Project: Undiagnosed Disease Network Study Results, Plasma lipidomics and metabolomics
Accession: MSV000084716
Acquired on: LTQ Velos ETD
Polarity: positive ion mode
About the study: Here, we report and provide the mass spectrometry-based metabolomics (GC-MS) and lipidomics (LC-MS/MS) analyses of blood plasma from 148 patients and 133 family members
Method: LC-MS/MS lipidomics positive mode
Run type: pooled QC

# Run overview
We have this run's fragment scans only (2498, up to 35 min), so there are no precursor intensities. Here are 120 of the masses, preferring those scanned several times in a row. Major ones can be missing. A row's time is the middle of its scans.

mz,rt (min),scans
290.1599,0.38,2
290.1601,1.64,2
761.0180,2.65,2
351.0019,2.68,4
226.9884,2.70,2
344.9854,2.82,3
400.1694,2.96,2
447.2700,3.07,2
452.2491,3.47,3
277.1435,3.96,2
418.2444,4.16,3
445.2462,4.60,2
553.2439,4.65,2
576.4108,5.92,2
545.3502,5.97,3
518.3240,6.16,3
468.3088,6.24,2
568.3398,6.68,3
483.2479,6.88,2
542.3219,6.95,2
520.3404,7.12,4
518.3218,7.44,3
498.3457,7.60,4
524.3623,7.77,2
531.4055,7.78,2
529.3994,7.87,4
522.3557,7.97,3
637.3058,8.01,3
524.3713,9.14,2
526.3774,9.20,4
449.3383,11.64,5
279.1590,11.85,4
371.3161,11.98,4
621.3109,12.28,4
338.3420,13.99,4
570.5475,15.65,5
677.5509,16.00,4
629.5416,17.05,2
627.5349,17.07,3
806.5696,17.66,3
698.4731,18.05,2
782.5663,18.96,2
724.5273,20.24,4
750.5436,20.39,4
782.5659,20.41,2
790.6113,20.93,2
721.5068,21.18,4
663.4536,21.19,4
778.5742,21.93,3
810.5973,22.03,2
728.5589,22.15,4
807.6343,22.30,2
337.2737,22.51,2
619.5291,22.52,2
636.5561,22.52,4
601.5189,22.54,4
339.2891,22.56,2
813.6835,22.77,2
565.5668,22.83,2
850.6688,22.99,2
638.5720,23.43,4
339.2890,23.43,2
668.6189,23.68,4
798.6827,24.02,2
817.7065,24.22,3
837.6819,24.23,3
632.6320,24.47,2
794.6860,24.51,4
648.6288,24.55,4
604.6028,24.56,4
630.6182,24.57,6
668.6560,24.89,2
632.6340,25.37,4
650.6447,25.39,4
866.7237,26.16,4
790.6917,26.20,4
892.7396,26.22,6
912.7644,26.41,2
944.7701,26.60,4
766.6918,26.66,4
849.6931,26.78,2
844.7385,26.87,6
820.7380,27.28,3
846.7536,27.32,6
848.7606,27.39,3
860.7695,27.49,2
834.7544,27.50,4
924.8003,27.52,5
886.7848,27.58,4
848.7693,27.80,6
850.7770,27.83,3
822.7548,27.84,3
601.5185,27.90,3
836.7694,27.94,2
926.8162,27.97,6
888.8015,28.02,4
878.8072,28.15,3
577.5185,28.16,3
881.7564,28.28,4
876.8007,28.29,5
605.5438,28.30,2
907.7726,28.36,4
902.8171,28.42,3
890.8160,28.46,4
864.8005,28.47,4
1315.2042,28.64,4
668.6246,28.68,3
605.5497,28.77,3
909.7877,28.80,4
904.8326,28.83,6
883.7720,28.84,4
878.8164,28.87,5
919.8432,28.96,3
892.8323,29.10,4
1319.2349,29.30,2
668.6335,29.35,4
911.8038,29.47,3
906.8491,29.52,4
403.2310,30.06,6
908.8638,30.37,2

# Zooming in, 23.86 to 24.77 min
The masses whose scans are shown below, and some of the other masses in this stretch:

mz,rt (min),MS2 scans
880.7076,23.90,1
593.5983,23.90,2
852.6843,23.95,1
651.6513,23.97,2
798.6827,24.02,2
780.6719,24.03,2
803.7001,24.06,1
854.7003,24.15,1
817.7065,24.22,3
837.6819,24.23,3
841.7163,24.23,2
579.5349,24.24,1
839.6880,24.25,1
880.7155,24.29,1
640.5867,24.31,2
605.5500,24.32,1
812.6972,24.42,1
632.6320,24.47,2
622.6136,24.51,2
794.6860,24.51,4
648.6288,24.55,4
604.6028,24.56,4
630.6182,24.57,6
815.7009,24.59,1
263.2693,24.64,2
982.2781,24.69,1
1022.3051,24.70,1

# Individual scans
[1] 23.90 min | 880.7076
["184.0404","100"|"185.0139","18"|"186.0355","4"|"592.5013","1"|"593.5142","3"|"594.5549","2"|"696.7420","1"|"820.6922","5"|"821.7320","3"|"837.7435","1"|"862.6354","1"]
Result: Tentatively the lipid PC O-44:5 (C52H96NO7P, [M+H]+). What was isolated is the M+2 isotope of that ion.

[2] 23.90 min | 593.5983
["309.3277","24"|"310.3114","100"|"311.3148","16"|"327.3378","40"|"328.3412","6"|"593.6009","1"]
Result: Likely CCCCCCCCCCCCCCCCCC(=O)NCCNC(=O)CCCCCCCCCCCCCCCCC or a close isomer (C38H76N2O2, [M+H]+).
Peak assignments: 309.3277 = C20H41N2+; 310.3114 = C20H40NO+; 327.3378 = C20H43N2O+; 593.6009 = precursor

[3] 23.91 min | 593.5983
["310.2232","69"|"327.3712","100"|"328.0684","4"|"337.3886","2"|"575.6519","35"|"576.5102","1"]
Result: Best ion formula, uncertain: C38H77N2O2+. A better scan would help confirm this. Much of the strong signal is not assigned to this ion.

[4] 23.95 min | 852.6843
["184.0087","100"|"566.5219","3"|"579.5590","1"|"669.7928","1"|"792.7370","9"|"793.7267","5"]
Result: Best ion formula, uncertain: C50H95NO7P+. A better scan would help confirm this.

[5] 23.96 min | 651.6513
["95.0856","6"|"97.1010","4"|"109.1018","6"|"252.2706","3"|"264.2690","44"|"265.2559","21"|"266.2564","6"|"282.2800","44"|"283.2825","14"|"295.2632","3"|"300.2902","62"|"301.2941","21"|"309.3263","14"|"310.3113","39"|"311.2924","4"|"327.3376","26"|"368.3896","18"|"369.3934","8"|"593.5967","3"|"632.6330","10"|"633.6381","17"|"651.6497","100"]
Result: Likely inorganic or metal-containing ion. A better scan would help confirm this.

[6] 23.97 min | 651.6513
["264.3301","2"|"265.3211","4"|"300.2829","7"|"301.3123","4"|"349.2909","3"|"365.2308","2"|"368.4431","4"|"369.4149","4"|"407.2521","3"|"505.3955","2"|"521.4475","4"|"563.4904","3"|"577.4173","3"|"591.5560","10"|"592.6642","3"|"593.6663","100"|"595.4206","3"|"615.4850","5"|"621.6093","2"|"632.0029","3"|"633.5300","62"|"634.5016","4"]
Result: Likely inorganic or metal-containing ion. A better scan would help confirm this.

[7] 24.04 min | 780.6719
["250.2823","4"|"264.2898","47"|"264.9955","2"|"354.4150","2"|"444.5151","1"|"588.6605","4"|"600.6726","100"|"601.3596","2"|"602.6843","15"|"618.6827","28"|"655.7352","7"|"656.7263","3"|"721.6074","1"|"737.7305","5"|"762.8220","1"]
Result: Ion formula C47H90NO7+; adduct and structure open. A better scan would help confirm this.

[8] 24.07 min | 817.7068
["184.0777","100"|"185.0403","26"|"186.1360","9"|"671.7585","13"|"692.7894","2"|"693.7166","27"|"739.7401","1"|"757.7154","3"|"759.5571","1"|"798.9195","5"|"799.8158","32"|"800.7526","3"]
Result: Best ion formula, uncertain: C47H96N2O6P+. What was isolated is the M+2 isotope of that ion.

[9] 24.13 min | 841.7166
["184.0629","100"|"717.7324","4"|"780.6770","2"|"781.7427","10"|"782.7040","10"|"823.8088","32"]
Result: Probably SM 44:2;O2, C49H97N2O6P, as [M+H]+. A better scan would help confirm this.
Peak assignments: 184.0629 = C11H8N2O+•

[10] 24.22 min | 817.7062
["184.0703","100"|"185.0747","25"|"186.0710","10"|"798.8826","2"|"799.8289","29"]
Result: Best ion formula, uncertain: C47H96N2O6P+. What was isolated is the M+2 isotope of that ion.

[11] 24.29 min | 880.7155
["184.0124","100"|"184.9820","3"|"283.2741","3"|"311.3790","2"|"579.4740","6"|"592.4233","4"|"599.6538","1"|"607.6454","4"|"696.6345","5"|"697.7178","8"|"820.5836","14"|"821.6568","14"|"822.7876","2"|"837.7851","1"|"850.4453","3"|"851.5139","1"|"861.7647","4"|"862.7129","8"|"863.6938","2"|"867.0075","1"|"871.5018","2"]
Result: Ion formula C52H99NO7P+; adduct and structure open. Likely class: Glycerophospholipids. A better scan would help confirm this.
Peak assignments: 579.4740 = C32H68O6P+

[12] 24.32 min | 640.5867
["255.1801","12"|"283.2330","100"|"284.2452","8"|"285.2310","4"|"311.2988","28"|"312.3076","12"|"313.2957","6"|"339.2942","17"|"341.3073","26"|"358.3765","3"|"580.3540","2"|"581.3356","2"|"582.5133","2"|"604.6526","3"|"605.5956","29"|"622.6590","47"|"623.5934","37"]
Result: Best ion formula, uncertain: C39H78NO5+. Much of the strong signal is not assigned to this ion.

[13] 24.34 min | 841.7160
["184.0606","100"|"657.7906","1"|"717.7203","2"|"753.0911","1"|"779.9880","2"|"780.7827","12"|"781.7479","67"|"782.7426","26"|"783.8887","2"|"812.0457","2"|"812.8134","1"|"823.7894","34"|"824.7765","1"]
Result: Best ion formula, uncertain: C49H98N2O6P+. A better scan would help confirm this.

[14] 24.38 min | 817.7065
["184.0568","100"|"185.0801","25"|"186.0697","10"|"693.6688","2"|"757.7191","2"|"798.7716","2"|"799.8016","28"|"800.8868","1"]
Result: Best ion formula, uncertain: C47H96N2O6P+. What was isolated is the M+2 isotope of that ion.

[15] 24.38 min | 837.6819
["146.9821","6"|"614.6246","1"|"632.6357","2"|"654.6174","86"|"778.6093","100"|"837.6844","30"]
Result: Tentatively the lipid SM 42:1;O2 (C47H95N2O6P, [M+Na]+).
Peak assignments: 146.9821 = C2H5NaO4P+; 778.6093 = C44H86NNaO6P+ (loss of C3H9N); 837.6844 = precursor

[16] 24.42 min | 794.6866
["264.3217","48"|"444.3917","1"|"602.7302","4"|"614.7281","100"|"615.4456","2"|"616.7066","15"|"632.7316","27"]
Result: Ion formula C48H92NO7+; adduct and structure open. A better scan would help confirm this. Much of the strong signal is not assigned to this ion.

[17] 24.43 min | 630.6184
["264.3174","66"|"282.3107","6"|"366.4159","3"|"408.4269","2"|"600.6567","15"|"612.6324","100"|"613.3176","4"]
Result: Likely inorganic or metal-containing ion.

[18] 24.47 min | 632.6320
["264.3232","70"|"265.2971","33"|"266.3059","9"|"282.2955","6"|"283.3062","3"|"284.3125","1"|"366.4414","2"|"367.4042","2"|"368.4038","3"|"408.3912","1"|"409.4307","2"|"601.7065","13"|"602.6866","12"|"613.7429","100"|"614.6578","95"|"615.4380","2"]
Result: Likely inorganic or metal-containing ion. A better scan would help confirm this.

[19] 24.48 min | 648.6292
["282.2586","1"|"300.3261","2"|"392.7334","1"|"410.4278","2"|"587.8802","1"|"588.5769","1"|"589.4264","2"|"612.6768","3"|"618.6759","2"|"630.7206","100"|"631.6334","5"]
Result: Best ion formula, uncertain: C42H82NO3+. Another ion of the same compound would help confirm this. Much of the strong signal is not assigned to this ion.

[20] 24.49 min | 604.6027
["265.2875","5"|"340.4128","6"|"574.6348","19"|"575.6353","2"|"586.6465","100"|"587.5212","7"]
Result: Likely inorganic or metal-containing ion.

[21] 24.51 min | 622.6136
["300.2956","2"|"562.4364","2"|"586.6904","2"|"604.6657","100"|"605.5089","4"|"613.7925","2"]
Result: Best ion formula, uncertain: C40H80NO3+. Another ion of the same compound would help confirm this. Much of the strong signal is not assigned to this ion.

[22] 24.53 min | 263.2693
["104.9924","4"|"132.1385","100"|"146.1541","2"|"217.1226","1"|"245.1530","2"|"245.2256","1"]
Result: Best ion formula, uncertain: C14H35N2O2+.
Peak assignments: 132.1385 = C7H18NO+

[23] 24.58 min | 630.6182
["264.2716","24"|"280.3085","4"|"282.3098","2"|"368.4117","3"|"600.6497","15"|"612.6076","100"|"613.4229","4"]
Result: Best ion formula, uncertain: C42H80NO2+.
Peak assignments: 612.6076 = C42H78NO+ (loss of H2O)
Candidates for C42H79NO2 [M+H]+, with the chance of each: N-(3-hydroxyoctadec-4-en-2-yl)tetracosa-2,4-dienamide, CCCCCCCCCCCCCC=CC(O)C(C)NC(=O)C=CC=CCCCCCCCCCCCCCCCCCCC (20%); other (80%)

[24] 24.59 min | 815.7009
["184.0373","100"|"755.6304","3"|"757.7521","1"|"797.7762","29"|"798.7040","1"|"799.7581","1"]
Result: Probably SM 42:1;O2, C47H95N2O6P, as [M+H]+. A better scan would help confirm this.
Peak assignments: 184.0373 = C4H11NO5P+

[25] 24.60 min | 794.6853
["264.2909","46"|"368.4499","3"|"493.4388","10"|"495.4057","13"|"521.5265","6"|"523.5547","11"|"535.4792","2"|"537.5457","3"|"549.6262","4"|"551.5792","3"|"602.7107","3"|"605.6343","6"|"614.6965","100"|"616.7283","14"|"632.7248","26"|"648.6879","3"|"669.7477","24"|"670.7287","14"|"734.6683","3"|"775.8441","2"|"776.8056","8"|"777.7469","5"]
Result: Ion formula C48H92NO7+; adduct and structure open. A better scan would help confirm this.

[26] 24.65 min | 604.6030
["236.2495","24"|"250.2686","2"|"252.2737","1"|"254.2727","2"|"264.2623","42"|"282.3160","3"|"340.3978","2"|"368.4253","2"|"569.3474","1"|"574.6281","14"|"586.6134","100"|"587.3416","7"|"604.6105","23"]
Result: Ion formula C40H78NO2+; adduct and structure open. A better scan would help confirm this. Much of the strong signal is not assigned to this ion.

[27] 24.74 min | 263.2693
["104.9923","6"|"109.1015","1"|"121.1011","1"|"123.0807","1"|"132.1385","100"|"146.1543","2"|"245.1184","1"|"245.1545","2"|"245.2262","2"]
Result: Best ion formula, uncertain: C14H35N2O2+.
Peak assignments: 132.1385 = C7H18NO+

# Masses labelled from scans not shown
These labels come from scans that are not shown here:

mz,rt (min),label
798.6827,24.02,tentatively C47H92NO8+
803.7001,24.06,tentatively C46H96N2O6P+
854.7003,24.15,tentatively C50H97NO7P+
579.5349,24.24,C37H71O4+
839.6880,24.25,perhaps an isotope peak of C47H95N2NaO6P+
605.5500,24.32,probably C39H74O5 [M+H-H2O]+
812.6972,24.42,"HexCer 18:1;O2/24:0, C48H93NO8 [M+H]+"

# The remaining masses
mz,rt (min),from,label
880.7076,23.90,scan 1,perhaps an isotope peak of C52H97NO7P+
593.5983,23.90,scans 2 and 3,"likely CCCCCCCCCCCCCCCCCC(=O)NCCNC(=O)CCCCCCCCCCCCCCCCC or an isomer, C38H76N2O2 [M+H]+, usually a lab contaminant"
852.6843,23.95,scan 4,tentatively C50H95NO7P+
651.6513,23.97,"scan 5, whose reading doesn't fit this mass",unassigned
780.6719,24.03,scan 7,probably C47H90NO7+
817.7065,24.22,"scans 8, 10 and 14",perhaps an isotope peak of C47H96N2O6P+
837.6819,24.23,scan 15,"tentatively SM 42:1;O2, C47H95N2O6P [M+Na]+"
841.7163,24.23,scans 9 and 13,"likely SM 44:2;O2, C49H97N2O6P [M+H]+"
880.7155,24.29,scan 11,probably C52H99NO7P+
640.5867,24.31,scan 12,tentatively C39H78NO5+ (the spectrum may be mixed)
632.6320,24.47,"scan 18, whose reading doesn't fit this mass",unassigned
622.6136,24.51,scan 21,tentatively C40H80NO3+ (the spectrum may be mixed)
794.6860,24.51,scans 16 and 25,probably C48H92NO7+ (the spectrum may be mixed)
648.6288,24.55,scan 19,tentatively C42H82NO3+ (the spectrum may be mixed)
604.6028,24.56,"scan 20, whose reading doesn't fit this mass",unassigned
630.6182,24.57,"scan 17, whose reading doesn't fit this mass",unassigned
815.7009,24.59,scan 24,"likely SM 42:1;O2, C47H95N2O6P [M+H]+"
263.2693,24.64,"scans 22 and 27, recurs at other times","tentatively C14H35N2O2+ (perhaps background, or a peak's tail)"
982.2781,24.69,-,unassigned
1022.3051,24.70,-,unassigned